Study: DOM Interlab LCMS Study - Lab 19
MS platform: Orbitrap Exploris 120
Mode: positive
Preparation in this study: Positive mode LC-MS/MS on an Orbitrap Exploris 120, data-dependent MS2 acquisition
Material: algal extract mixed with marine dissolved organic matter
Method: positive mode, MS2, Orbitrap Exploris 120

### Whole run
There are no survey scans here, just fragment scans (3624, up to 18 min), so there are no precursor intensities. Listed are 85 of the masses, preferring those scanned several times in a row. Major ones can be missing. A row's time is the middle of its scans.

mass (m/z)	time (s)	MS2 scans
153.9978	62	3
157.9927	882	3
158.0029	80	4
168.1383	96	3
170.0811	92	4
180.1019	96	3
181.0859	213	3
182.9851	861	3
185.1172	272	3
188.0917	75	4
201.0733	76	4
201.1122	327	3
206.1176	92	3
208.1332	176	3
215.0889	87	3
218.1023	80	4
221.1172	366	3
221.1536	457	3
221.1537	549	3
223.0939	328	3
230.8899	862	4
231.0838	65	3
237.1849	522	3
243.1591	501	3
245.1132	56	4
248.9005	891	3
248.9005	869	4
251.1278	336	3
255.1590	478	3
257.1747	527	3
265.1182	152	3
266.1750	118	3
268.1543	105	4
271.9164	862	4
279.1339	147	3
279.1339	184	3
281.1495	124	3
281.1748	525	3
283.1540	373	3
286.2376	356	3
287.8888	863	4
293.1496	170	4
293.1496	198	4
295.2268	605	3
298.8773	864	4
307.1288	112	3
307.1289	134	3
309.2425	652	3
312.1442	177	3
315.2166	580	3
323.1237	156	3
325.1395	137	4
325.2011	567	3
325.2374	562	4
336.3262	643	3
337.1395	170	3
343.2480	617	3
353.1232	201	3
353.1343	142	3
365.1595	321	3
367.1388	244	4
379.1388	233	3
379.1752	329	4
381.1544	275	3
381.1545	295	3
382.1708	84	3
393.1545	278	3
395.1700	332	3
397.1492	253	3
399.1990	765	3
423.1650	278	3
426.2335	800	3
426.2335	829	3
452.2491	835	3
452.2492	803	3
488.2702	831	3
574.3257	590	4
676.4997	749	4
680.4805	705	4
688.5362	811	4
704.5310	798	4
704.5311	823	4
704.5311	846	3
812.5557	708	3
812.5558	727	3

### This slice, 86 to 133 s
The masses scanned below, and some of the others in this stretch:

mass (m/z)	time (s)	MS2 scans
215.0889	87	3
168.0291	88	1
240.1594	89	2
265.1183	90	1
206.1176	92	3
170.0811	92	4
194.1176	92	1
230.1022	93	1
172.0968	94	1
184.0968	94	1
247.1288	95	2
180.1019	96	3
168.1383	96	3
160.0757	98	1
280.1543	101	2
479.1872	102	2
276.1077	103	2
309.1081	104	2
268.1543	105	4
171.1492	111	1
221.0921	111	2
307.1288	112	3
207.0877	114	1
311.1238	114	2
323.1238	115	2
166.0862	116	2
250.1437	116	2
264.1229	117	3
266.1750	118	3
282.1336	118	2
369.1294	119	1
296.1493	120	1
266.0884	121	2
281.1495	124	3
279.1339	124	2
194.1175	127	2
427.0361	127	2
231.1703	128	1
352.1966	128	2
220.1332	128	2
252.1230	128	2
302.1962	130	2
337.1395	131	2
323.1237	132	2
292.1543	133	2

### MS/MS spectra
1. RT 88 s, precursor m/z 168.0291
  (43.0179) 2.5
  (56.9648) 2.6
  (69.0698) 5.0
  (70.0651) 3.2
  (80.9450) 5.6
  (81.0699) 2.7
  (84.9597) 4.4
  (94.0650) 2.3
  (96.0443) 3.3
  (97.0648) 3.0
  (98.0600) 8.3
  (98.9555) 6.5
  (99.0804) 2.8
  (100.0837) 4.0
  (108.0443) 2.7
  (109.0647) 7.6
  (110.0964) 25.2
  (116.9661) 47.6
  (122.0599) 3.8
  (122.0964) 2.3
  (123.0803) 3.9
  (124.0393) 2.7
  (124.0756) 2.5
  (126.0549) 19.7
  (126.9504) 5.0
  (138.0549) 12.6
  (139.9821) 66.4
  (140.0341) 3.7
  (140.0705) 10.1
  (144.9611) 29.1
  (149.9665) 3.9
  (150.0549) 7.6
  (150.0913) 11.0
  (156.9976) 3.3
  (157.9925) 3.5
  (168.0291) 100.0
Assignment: Ion formula probably C7H6NO4+. This spectrum alone may not be enough to confirm it.

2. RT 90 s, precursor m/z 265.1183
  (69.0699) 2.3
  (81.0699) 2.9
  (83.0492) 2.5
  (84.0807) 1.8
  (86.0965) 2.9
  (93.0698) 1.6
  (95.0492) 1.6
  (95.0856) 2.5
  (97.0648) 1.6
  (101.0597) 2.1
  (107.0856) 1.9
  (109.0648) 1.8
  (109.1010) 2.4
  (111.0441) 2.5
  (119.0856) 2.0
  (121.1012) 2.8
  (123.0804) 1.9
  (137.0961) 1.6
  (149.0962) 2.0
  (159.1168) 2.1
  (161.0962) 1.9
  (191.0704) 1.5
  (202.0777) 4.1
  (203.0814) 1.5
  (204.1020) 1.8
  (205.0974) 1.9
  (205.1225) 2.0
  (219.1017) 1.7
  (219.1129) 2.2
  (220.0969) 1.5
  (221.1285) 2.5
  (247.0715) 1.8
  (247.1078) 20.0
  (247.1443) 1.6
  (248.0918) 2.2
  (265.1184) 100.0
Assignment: Ion formula probably C13H17N2O4+.
Annotated peaks: 69.0699 C5H9+ (loss of C8H8N2O4); 81.0699 C6H9+ (loss of C7H8N2O4); 83.0492 C5H7O+ (loss of C8H10N2O3); 84.0807 C5H10N+ (loss of C8H7NO4); 86.0965 C5H12N+ (loss of C8H5NO4); 93.0698 C7H9+ (loss of C6H8N2O4); 95.0492 C6H7O+ (loss of C7H10N2O3); 95.0856 C7H11+ (loss of C6H6N2O4); 97.0648 C6H9O+ (loss of C7H8N2O3); 101.0597 C5H9O2+ (loss of C8H8N2O2); 107.0856 C8H11+ (loss of C5H6N2O4); 109.0648 C7H9O+ (loss of C6H8N2O3); 109.1010 C8H13+ (loss of C5H4N2O4); 111.0441 C6H7O2+ (loss of C7H10N2O2); 119.0856 C9H11+ (loss of C4H6N2O4); 149.0962 C10H13O+ (loss of C3H4N2O3); 159.1168 C12H15+ (loss of CH2N2O4); 161.0962 C11H13O+ (loss of C2H4N2O3); 191.0704 C11H11O3+ (loss of C2H6N2O); 204.1020 C12H14NO2+ (loss of CH3NO2); 205.0974 C11H13N2O2+ (loss of C2H4O2); 219.1129 C12H15N2O2+ (loss of CH2O2); 220.0969 C12H14NO3+ (loss of CH3NO); 221.1285 C12H17N2O2+ (loss of CO2); 247.1078 C13H15N2O3+ (loss of H2O); 248.0918 C13H14NO4+ (loss of NH3); 265.1184 C13H17N2O4+ (precursor)

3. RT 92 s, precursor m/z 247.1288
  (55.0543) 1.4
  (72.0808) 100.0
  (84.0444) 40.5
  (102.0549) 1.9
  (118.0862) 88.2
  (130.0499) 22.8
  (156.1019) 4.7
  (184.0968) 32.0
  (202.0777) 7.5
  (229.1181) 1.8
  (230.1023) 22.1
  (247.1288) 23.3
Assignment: Likely gamma-glutamylvaline, CC(C)C(NC(=O)CCC(N)C(=O)O)C(=O)O (C10H18N2O5, [M+H]+). Likely class: Carboxylic acids and derivatives.
Possible structures for C10H18N2O5 [M+H]+ (probability): gamma-glutamylvaline, CC(C)C(NC(=O)CCC(N)C(=O)O)C(=O)O: 0.71; 2-amino-5-[[(1S)-1-carboxybutyl]amino]-5-oxopentanoic acid, CCCC(NC(=O)CCC(N)C(=O)O)C(=O)O: 0.04; other: 0.25
Annotated peaks: 72.0808 C4H10N+ valine immonium; 84.0444 C4H6NO+ (loss of C6H13NO4); 118.0862 C5H12NO2+ (piece *NC(C(=O)O)C(C)C); 130.0499 C5H8NO3+ (piece *C(=O)CCC(N)C(=O)O); 156.1019 C8H14NO2+ (loss of C2H5NO3); 184.0968 C9H14NO3+ (loss of CH5NO2); 230.1023 C10H16NO5+ (loss of NH3); 247.1288 C10H19N2O5+ (precursor)

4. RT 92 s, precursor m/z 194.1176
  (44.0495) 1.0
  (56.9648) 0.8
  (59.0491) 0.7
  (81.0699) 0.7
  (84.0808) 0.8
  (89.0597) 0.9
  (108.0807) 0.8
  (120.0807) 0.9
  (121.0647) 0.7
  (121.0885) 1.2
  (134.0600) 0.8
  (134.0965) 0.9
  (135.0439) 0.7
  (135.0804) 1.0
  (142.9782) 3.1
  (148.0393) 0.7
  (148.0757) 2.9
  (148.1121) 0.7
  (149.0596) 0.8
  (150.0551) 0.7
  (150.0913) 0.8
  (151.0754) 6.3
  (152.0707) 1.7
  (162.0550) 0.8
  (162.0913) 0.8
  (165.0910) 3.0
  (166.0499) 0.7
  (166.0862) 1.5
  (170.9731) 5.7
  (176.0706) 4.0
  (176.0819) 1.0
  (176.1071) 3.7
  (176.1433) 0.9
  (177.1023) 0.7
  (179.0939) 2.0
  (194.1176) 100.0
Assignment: Composition C11H16NO2+; not identified further.
Annotated peaks: 44.0495 C2H6N+ (loss of C9H10O2); 59.0491 C3H7O+ (loss of C8H9NO); 81.0699 C6H9+ (loss of C5H7NO2); 84.0808 C5H10N+ (loss of C6H6O2); 108.0807 C7H10N+ (loss of C4H6O2); 120.0807 C8H10N+ (loss of C3H6O2); 121.0647 C8H9O+ (loss of C3H7NO); 134.0600 C8H8NO+ (loss of C3H8O); 134.0965 C9H12N+ (loss of C2H4O2); 135.0439 C8H7O2+ (loss of C3H9N); 135.0804 C9H11O+ (loss of C2H5NO); 148.0757 C9H10NO+ (loss of C2H6O); 148.1121 C10H14N+ (loss of CH2O2); 149.0596 C9H9O2+ (loss of C2H7N); 150.0551 C8H8NO2+ (loss of C3H8); 150.0913 C9H12NO+ (loss of C2H4O); 151.0754 C9H11O2+ (loss of C2H5N); 152.0707 C8H10NO2+ (loss of C3H6); 162.0913 C10H12NO+ (loss of CH4O); 165.0910 C10H13O2+ (loss of CH3N); 166.0862 C9H12NO2+ (loss of C2H4); 176.1071 C11H14NO+ (loss of H2O); 179.0939 C10H13NO2+•; 194.1176 C11H16NO2+ (precursor)

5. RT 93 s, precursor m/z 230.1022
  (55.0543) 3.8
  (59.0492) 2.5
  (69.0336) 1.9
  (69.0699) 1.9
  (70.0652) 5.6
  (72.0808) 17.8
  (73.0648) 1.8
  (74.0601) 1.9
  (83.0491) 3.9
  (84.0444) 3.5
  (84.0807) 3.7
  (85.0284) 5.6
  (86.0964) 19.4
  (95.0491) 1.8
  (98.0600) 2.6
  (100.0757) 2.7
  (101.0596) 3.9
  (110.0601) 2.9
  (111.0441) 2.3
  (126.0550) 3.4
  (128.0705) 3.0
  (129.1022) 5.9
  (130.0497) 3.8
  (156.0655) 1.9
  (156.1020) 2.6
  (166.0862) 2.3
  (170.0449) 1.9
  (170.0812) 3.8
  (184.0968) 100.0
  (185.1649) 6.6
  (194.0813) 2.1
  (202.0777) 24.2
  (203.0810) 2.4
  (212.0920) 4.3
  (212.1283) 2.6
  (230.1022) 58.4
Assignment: Elutes with scan 3, and together they fit one molecule, C10H18N2O5, as [M+H]+ there and [M+H-NH3]+ here. The ion is then C10H16NO5+.
Annotated peaks: 70.0652 C4H8N+ (loss of C6H8O5); 72.0808 C4H10N+ (loss of C6H6O5); 85.0284 C4H5O2+ (loss of C6H11NO3); 86.0964 C5H12N+ (loss of C5H4O5); 184.0968 C9H14NO3+ (loss of CH2O2); 212.0920 C10H14NO4+ (loss of H2O); 230.1022 C10H16NO5+ (precursor)

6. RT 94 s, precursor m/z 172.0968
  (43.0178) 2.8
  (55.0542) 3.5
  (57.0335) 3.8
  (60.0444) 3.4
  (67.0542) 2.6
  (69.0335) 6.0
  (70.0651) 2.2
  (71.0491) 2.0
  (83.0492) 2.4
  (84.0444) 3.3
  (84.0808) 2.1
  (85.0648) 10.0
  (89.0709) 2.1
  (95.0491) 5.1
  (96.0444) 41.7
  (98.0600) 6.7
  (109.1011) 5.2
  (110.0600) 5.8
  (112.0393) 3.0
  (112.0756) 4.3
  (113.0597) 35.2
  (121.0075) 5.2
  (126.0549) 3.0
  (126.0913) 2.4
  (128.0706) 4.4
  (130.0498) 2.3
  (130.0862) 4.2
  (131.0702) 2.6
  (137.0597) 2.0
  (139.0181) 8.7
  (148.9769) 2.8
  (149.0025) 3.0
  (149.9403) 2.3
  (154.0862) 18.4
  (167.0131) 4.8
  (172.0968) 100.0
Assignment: Composition C8H14NO3+; not identified further.
Annotated peaks: 43.0178 C2H3O+ (loss of C6H11NO2); 55.0542 C4H7+ (loss of C4H7NO3); 57.0335 C3H5O+ (loss of C5H9NO2); 60.0444 C2H6NO+ (loss of C6H8O2); 67.0542 C5H7+ (loss of C3H7NO3); 69.0335 C4H5O+ (loss of C4H9NO2); 70.0651 C4H8N+ (loss of C4H6O3); 71.0491 C4H7O+ (loss of C4H7NO2); 83.0492 C5H7O+ (loss of C3H7NO2); 84.0444 C4H6NO+ (loss of C4H8O2); 84.0808 C5H10N+ (loss of C3H4O3); 85.0648 C5H9O+ (loss of C3H5NO2); 95.0491 C6H7O+ (loss of C2H7NO2); 96.0444 C5H6NO+ (loss of C3H8O2); 98.0600 C5H8NO+ (loss of C3H6O2); 110.0600 C6H8NO+ (loss of C2H6O2); 112.0393 C5H6NO2+ (loss of C3H8O); 112.0756 C6H10NO+ (loss of C2H4O2); 113.0597 C6H9O2+ (loss of C2H5NO); 126.0549 C6H8NO2+ (loss of C2H6O); 126.0913 C7H12NO+ (loss of CH2O2); 128.0706 C6H10NO2+ (loss of C2H4O); 130.0498 C5H8NO3+ (loss of C3H6); 130.0862 C6H12NO2+ (loss of C2H2O); 131.0702 C6H11O3+ (loss of C2H3N); 137.0597 C8H9O2+ (loss of H2O + NH3); 154.0862 C8H12NO2+ (loss of H2O); 172.0968 C8H14NO3+ (precursor)

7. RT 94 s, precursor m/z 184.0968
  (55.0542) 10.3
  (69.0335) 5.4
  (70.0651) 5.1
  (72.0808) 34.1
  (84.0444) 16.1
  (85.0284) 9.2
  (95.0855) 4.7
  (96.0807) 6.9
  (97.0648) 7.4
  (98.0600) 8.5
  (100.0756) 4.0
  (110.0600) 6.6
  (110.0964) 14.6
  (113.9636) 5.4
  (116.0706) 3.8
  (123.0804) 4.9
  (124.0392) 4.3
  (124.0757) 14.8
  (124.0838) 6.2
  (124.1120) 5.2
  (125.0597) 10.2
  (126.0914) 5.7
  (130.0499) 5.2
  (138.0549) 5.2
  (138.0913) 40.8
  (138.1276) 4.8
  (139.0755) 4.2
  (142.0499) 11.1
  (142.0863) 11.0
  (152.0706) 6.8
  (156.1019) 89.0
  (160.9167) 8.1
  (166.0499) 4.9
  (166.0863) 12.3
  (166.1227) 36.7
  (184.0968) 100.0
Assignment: Composition C9H14NO3+; not identified further. May be an in-source fragment.
Annotated peaks: 55.0542 C4H7+ (loss of C5H7NO3); 69.0335 C4H5O+ (loss of C5H9NO2); 70.0651 C4H8N+ (loss of C5H6O3); 72.0808 C4H10N+ (loss of C5H4O3); 84.0444 C4H6NO+ (loss of C5H8O2); 85.0284 C4H5O2+ (loss of C5H9NO); 95.0855 C7H11+ (loss of C2H3NO3); 96.0807 C6H10N+ (loss of C3H4O3); 97.0648 C6H9O+ (loss of C3H5NO2); 98.0600 C5H8NO+ (loss of C4H6O2); 100.0756 C5H10NO+ (loss of C4H4O2); 110.0600 C6H8NO+ (loss of C3H6O2); 110.0964 C7H12N+ (loss of C2H2O3); 116.0706 C5H10NO2+ (loss of C4H4O); 124.0392 C6H6NO2+ (loss of C3H8O); 124.0757 C7H10NO+ (loss of C2H4O2); 125.0597 C7H9O2+ (loss of C2H5NO); 126.0914 C7H12NO+ (loss of C2H2O2); 130.0499 C5H8NO3+ (loss of C4H6); 138.0549 C7H8NO2+ (loss of C2H6O); 138.0913 C8H12NO+ (loss of CH2O2); 139.0755 C8H11O2+ (loss of CH3NO); 142.0499 C6H8NO3+ (loss of C3H6); 142.0863 C7H12NO2+ (loss of C2H2O); 152.0706 C8H10NO2+ (loss of CH4O); 156.1019 C8H14NO2+ (loss of CO); 166.0863 C9H12NO2+ (loss of H2O); 184.0968 C9H14NO3+ (precursor)

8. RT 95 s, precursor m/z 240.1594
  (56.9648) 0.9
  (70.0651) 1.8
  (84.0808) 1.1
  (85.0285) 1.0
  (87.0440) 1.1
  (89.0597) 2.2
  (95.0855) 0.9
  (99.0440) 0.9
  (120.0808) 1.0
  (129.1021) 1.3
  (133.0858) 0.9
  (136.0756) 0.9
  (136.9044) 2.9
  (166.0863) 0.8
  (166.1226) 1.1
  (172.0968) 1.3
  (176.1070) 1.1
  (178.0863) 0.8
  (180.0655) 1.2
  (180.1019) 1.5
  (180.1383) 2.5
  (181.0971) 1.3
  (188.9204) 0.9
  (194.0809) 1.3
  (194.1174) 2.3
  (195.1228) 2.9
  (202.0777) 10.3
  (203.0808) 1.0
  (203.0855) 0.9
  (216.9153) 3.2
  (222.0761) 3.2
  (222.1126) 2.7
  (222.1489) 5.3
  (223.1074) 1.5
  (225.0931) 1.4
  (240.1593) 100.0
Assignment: Ion formula probably C13H22NO3+. This spectrum alone may not be enough to confirm it.

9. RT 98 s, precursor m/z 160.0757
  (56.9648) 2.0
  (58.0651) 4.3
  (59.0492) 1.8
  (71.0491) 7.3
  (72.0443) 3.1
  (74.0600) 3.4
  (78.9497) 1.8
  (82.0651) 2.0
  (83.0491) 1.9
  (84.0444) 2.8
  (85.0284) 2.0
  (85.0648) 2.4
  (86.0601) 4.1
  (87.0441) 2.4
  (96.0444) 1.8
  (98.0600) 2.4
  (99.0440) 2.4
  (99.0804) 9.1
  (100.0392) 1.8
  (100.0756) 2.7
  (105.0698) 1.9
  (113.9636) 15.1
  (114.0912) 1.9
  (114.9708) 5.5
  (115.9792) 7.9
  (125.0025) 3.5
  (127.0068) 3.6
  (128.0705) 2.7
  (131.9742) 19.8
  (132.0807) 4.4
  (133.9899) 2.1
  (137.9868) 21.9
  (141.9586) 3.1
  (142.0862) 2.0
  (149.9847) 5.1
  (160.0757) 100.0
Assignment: Ion formula probably C10H10NO+. This spectrum alone may not be enough to confirm it.

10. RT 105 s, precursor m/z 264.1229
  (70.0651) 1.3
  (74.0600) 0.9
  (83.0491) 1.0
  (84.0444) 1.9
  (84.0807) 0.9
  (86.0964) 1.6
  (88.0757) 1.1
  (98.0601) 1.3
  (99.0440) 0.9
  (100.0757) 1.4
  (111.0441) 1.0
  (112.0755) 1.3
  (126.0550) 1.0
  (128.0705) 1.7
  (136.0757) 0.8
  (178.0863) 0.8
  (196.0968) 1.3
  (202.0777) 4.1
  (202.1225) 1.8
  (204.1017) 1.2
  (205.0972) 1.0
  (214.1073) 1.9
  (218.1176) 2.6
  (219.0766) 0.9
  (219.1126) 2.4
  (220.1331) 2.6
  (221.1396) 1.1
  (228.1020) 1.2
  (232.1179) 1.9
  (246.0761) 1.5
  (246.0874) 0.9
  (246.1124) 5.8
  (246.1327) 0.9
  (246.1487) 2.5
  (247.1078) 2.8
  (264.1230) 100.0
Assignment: Ion formula probably C14H18NO4+.
Annotated peaks: 70.0651 C4H8N+ (loss of C10H10O4); 74.0600 C3H8NO+ (loss of C11H10O3); 83.0491 C5H7O+ (loss of C9H11NO3); 84.0444 C4H6NO+ (loss of C10H12O3); 84.0807 C5H10N+ (loss of C9H8O4); 86.0964 C5H12N+ (loss of C9H6O4); 88.0757 C4H10NO+ (loss of C10H8O3); 98.0601 C5H8NO+ (loss of C9H10O3); 99.0440 C5H7O2+ (loss of C9H11NO2); 100.0757 C5H10NO+ (loss of C9H8O3); 111.0441 C6H7O2+ (loss of C8H11NO2); 112.0755 C6H10NO+ (loss of C8H8O3); 126.0550 C6H8NO2+ (loss of C8H10O2); 128.0705 C6H10NO2+ (loss of C8H8O2); 136.0757 C8H10NO+ (loss of C6H8O3); 178.0863 C10H12NO2+ (loss of C4H6O2); 196.0968 C10H14NO3+ (loss of C4H4O); 202.1225 C13H16NO+ (loss of CH2O3); 204.1017 C12H14NO2+ (loss of C2H4O2); 214.1073 C10H16NO4+ (loss of C4H2); 218.1176 C13H16NO2+ (loss of CH2O2); 220.1331 C13H18NO2+ (loss of CO2); 228.1020 C14H14NO2+ (loss of 2 H2O); 246.1124 C14H16NO3+ (loss of H2O); 264.1230 C14H18NO4+ (precursor)

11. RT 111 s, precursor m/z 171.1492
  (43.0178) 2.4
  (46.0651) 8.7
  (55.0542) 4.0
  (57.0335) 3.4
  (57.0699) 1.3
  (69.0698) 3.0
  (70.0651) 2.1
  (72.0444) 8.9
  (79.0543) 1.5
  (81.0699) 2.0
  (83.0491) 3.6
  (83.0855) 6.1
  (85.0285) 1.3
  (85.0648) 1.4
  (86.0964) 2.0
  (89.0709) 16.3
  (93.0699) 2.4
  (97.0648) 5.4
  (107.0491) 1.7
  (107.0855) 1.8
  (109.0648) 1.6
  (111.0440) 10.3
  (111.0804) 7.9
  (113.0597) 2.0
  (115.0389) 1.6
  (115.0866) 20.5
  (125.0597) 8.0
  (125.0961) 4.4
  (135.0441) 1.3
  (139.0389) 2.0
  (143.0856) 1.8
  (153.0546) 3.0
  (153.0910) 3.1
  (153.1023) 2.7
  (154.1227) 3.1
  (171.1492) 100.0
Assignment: C9H19N2O+; most likely C9H18N2O as [M+H]+. No structure assigned.
Possible structures for C9H18N2O [M+H]+ (probability): 3-Cyclohexyl-1,1-dimethylurea, CN(C)C(=O)NC1CCCCC1: 0.20; other: 0.80
Annotated peaks: 43.0178 C2H3O+ (loss of C7H16N2); 46.0651 C2H8N+ (loss of C7H11NO); 55.0542 C4H7+ (loss of C5H12N2O); 57.0335 C3H5O+ (loss of C6H14N2); 57.0699 C4H9+ (loss of C5H10N2O); 69.0698 C5H9+ (loss of C4H10N2O); 70.0651 C4H8N+ (loss of C5H11NO); 72.0444 C3H6NO+ (loss of C6H13N); 79.0543 C6H7+; 81.0699 C6H9+ (loss of C3H10N2O); 83.0491 C5H7O+ (loss of C4H12N2); 83.0855 C6H11+ (loss of C3H8N2O); 85.0648 C5H9O+ (loss of C4H10N2); 86.0964 C5H12N+ (loss of C4H7NO); 89.0709 C3H9N2O+ (loss of C6H10); 93.0699 C7H9+; 97.0648 C6H9O+ (loss of C3H10N2); 107.0855 C8H11+; 111.0804 C7H11O+ (loss of C2H8N2); 115.0866 C5H11N2O+ (loss of C4H8); 125.0961 C8H13O+ (loss of CH6N2); 154.1227 C9H16NO+ (loss of NH3); 171.1492 C9H19N2O+ (precursor)

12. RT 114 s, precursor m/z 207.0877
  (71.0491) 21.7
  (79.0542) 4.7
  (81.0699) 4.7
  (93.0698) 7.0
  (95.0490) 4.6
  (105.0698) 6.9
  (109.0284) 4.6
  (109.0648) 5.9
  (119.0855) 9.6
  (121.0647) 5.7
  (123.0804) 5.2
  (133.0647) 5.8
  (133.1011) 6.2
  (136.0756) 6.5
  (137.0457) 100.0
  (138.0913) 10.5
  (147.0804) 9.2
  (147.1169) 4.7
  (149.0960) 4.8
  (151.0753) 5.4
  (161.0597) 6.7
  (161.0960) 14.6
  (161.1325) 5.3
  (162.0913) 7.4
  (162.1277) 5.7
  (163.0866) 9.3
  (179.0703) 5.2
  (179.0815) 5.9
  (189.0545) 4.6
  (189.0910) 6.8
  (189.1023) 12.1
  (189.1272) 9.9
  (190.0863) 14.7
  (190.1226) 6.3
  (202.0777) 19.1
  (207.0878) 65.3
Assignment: Ion formula probably C9H11N4O2+. This spectrum alone may not be enough to confirm it.
Possible structures for C9H10N4O2 [M+H]+ (probability): CC(=O)CCn1cnc2c(=O)[nH]cnc21 (in silico): 0.09; CC(=O)CCn1cnc2nc[nH]c(=O)c21 (in silico): 0.05; 9-(oxolan-2-yl)-1H-purin-6-one, O=c1[nH]cnc2c1ncn2C1CCCO1: 0.03; other: 0.83
Annotated peaks: 71.0491 C4H7O+ (loss of C5H4N4O); 79.0542 C6H7+ (loss of C3H4N4O2); 81.0699 C6H9+ (loss of C3H2N4O2); 93.0698 C7H9+ (loss of C2H2N4O2); 95.0490 C6H7O+ (loss of C3H4N4O); 109.0284 C6H5O2+ (loss of C3H6N4); 109.0648 C7H9O+ (loss of C2H2N4O); 136.0756 C8H10NO+ (loss of CHN3O); 137.0457 C5H5N4O+ (loss of C4H6O); 207.0878 C9H11N4O2+ (precursor)

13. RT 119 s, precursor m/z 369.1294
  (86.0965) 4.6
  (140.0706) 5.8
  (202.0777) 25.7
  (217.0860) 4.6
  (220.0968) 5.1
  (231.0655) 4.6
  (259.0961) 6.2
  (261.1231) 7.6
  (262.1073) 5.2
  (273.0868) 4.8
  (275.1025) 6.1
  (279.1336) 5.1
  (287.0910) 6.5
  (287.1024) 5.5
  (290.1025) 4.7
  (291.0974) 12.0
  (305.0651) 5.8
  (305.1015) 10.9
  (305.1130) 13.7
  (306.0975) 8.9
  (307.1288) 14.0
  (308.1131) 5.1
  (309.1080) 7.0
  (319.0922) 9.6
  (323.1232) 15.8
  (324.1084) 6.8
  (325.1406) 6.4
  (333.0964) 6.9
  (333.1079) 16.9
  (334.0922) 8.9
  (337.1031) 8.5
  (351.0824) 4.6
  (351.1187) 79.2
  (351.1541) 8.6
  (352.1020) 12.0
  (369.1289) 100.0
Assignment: C16H21N2O8+; most likely C16H20N2O8 as [M+H]+. No structure assigned. This scan alone may not settle the call.
Annotated peaks: 86.0965 C5H12N+; 140.0706 C7H10NO2+; 217.0860 C13H13O3+ (loss of C3H8N2O5); 220.0968 C12H14NO3+ (loss of C4H7NO5); 231.0655 C13H11O4+ (loss of C3H10N2O4); 259.0961 C15H15O4+ (loss of CH6N2O4); 261.1231 C14H17N2O3+ (loss of C2H4O5); 262.1073 C14H16NO4+ (loss of C2H5NO4); 273.0868 C14H13N2O4+; 275.1025 C14H15N2O4+ (loss of C2H6O4); 279.1336 C14H19N2O4+ (loss of C2H2O4); 287.1024 C15H15N2O4+; 290.1025 C15H16NO5+ (loss of CH5NO3); 291.0974 C14H15N2O5+ (loss of C2H6O3); 305.0651 C15H13O7+; 305.1130 C15H17N2O5+ (loss of CH2O2 + H2O); 306.0975 C15H16NO6+ (loss of CH5NO2); 307.1288 C15H19N2O5+ (loss of CH2O3); 308.1131 C15H18NO6+ (loss of CH3NO2); 309.1080 C14H17N2O6+ (loss of C2H4O2); 319.0922 C15H15N2O6+; 323.1232 C15H19N2O6+ (loss of CH2O2); 324.1084 C15H18NO7+ (loss of CH3NO); 333.1079 C16H17N2O6+ (loss of 2 H2O); 334.0922 C16H16NO7+ (loss of H2O + NH3); 337.1031 C15H17N2O7+ (loss of CH4O); 351.1187 C16H19N2O7+ (loss of H2O); 352.1020 C16H18NO8+ (loss of NH3); 369.1289 C16H21N2O8+ (precursor)

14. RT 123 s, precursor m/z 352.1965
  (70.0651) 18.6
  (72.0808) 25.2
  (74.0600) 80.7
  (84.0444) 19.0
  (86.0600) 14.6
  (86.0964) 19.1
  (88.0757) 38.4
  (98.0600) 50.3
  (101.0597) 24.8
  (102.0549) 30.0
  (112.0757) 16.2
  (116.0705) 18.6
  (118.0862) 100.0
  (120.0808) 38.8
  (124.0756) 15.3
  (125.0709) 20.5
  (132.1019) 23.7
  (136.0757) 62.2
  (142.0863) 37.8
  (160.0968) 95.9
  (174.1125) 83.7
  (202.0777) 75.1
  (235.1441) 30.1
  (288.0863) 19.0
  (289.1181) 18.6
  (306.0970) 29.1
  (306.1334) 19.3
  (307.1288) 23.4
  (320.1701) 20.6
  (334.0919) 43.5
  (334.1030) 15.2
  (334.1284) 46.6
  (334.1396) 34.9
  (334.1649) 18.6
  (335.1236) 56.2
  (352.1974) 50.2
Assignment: C15H30NO8+; most likely C15H29NO8 as [M+H]+. No structure assigned.
Annotated peaks: 70.0651 C4H8N+; 72.0808 C4H10N+; 74.0600 C3H8NO+; 84.0444 C4H6NO+; 86.0600 C4H8NO+; 86.0964 C5H12N+; 88.0757 C4H10NO+; 98.0600 C5H8NO+; 101.0597 C5H9O2+; 102.0549 C4H8NO2+; 112.0757 C6H10NO+; 116.0705 C5H10NO2+; 118.0862 C5H12NO2+; 120.0808 C8H10N+; 124.0756 C7H10NO+; 132.1019 C6H14NO2+; 136.0757 C8H10NO+; 142.0863 C7H12NO2+; 160.0968 C7H14NO3+ (loss of C8H16O5); 174.1125 C8H16NO3+ (loss of C7H14O5); 320.1701 C14H26NO7+ (loss of CH4O); 352.1974 C15H30NO8+ (precursor)

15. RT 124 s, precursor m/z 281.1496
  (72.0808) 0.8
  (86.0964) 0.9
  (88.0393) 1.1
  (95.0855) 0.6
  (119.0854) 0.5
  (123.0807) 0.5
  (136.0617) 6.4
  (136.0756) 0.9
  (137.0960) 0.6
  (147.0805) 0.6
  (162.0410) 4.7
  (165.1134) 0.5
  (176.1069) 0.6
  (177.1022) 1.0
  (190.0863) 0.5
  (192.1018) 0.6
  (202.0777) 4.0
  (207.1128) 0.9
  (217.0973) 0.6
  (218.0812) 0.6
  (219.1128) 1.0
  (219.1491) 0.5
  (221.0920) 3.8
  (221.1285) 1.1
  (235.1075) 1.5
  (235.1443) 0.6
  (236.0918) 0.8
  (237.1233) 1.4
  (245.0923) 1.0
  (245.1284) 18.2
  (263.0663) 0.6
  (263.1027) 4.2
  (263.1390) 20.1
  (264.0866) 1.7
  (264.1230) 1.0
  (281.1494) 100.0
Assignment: Ion formula probably C14H21N2O4+.
Annotated peaks: 72.0808 C4H10N+; 86.0964 C5H12N+ (loss of C9H9NO4); 88.0393 C3H6NO2+ (loss of C11H15NO2); 136.0756 C8H10NO+ (loss of C6H11NO3); 177.1022 C10H13N2O+ (loss of C4H8O3); 207.1128 C11H15N2O2+ (loss of C3H6O2); 219.1128 C12H15N2O2+ (loss of C2H6O2); 221.0920 C11H13N2O3+ (loss of C3H8O); 221.1285 C12H17N2O2+ (loss of C2H4O2); 235.1075 C12H15N2O3+ (loss of C2H6O); 237.1233 C12H17N2O3+ (loss of C2H4O); 245.1284 C14H17N2O2+ (loss of 2 H2O); 263.1390 C14H19N2O3+ (loss of H2O); 264.1230 C14H18NO4+ (loss of NH3); 281.1494 C14H21N2O4+ (precursor)

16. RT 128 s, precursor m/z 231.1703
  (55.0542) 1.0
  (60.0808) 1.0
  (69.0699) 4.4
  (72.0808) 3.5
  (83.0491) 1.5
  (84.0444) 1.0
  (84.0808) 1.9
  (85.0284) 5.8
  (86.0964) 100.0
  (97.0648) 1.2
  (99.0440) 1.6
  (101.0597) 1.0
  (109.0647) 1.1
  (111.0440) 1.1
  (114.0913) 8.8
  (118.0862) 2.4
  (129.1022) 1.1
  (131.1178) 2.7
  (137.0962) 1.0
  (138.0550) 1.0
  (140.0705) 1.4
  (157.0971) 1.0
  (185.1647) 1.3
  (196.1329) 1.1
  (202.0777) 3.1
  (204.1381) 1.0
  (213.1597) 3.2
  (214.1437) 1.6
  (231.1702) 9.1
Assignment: Tentatively H-Ile-Val-OH, CCC(C)C(N)C(=O)NC(C(=O)O)C(C)C or a related isomer (C11H22N2O3, [M+H]+). Likely class: Carboxylic acids and derivatives.
Annotated peaks: 69.0699 C5H9+ (loss of C6H14N2O3); 85.0284 C4H5O2+ (loss of C7H18N2O); 86.0964 C5H12N+ (loss of C6H11NO3); 114.0913 C6H12NO+ (loss of C5H11NO2); 231.1702 C11H23N2O3+ (precursor)

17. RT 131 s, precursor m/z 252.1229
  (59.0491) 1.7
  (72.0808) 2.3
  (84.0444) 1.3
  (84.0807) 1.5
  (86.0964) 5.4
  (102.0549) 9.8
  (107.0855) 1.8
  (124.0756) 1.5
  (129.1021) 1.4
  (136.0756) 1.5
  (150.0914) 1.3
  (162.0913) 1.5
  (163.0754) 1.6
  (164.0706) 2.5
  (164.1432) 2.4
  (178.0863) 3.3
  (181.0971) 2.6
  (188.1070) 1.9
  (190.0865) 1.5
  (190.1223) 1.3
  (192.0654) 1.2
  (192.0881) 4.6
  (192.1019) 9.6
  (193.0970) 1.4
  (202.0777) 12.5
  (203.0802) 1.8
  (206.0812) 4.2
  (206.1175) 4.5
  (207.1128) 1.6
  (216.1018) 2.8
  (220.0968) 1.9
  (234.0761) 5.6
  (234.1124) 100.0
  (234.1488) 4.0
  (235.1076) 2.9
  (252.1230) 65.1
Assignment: C13H18NO4+; most likely C13H17NO4 as [M+H]+. No structure assigned.
Annotated peaks: 86.0964 C5H12N+ (loss of C8H6O4); 102.0549 C4H8NO2+ (loss of C9H10O2); 192.1019 C11H14NO2+ (loss of C2H4O2); 206.0812 C11H12NO3+ (loss of C2H6O); 206.1175 C12H16NO2+ (loss of CH2O2); 234.1124 C13H16NO3+ (loss of H2O); 252.1230 C13H18NO4+ (precursor)

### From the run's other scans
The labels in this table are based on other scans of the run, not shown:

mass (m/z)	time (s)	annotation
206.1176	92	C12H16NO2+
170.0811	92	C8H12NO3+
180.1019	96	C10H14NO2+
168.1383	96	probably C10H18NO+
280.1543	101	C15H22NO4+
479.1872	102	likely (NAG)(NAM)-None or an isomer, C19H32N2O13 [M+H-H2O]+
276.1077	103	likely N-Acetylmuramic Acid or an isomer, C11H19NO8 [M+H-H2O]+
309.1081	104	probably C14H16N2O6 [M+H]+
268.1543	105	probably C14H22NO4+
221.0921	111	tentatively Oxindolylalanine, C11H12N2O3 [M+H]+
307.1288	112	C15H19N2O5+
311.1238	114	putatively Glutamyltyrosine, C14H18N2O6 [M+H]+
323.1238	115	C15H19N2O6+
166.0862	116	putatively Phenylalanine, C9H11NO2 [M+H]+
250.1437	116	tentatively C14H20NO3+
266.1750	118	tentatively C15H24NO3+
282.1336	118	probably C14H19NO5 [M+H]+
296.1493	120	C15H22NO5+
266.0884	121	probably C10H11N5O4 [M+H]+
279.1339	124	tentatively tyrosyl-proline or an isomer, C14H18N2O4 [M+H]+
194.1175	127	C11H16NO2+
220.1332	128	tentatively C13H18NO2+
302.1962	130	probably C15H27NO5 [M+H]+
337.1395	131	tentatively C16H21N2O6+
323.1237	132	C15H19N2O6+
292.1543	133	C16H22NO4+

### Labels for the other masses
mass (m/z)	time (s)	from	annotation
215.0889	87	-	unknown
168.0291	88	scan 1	tentatively C7H6NO4+
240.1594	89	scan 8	tentatively C13H22NO3+
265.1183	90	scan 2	tentatively C13H17N2O4+
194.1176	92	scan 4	C11H16NO2+
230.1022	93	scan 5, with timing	probably [M+H-NH3]+ of the molecule that gives 247.1288 (likely gamma-glutamylvaline)
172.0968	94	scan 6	C8H14NO3+
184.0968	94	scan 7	C9H14NO3+
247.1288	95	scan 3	likely gamma-glutamylvaline, C10H18N2O5 [M+H]+
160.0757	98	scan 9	tentatively C10H10NO+
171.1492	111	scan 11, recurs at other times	probably C9H18N2O [M+H]+ (perhaps background, or a peak's tail)
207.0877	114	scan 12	tentatively C9H11N4O2+
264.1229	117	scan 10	tentatively C14H18NO4+
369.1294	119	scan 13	probably C16H20N2O8 [M+H]+
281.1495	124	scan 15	tentatively C14H21N2O4+
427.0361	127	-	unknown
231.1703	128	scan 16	tentatively H-Ile-Val-OH or an isomer, C11H22N2O3 [M+H]+
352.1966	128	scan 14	probably C15H29NO8 [M+H]+
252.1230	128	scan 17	probably C13H17NO4 [M+H]+

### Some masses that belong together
- At 95 s, 2 masses probably come from one molecule, likely gamma-glutamylvaline (C10H18N2O5): 247.1288 [M+H]+ and 230.1022 [M+H-NH3]+.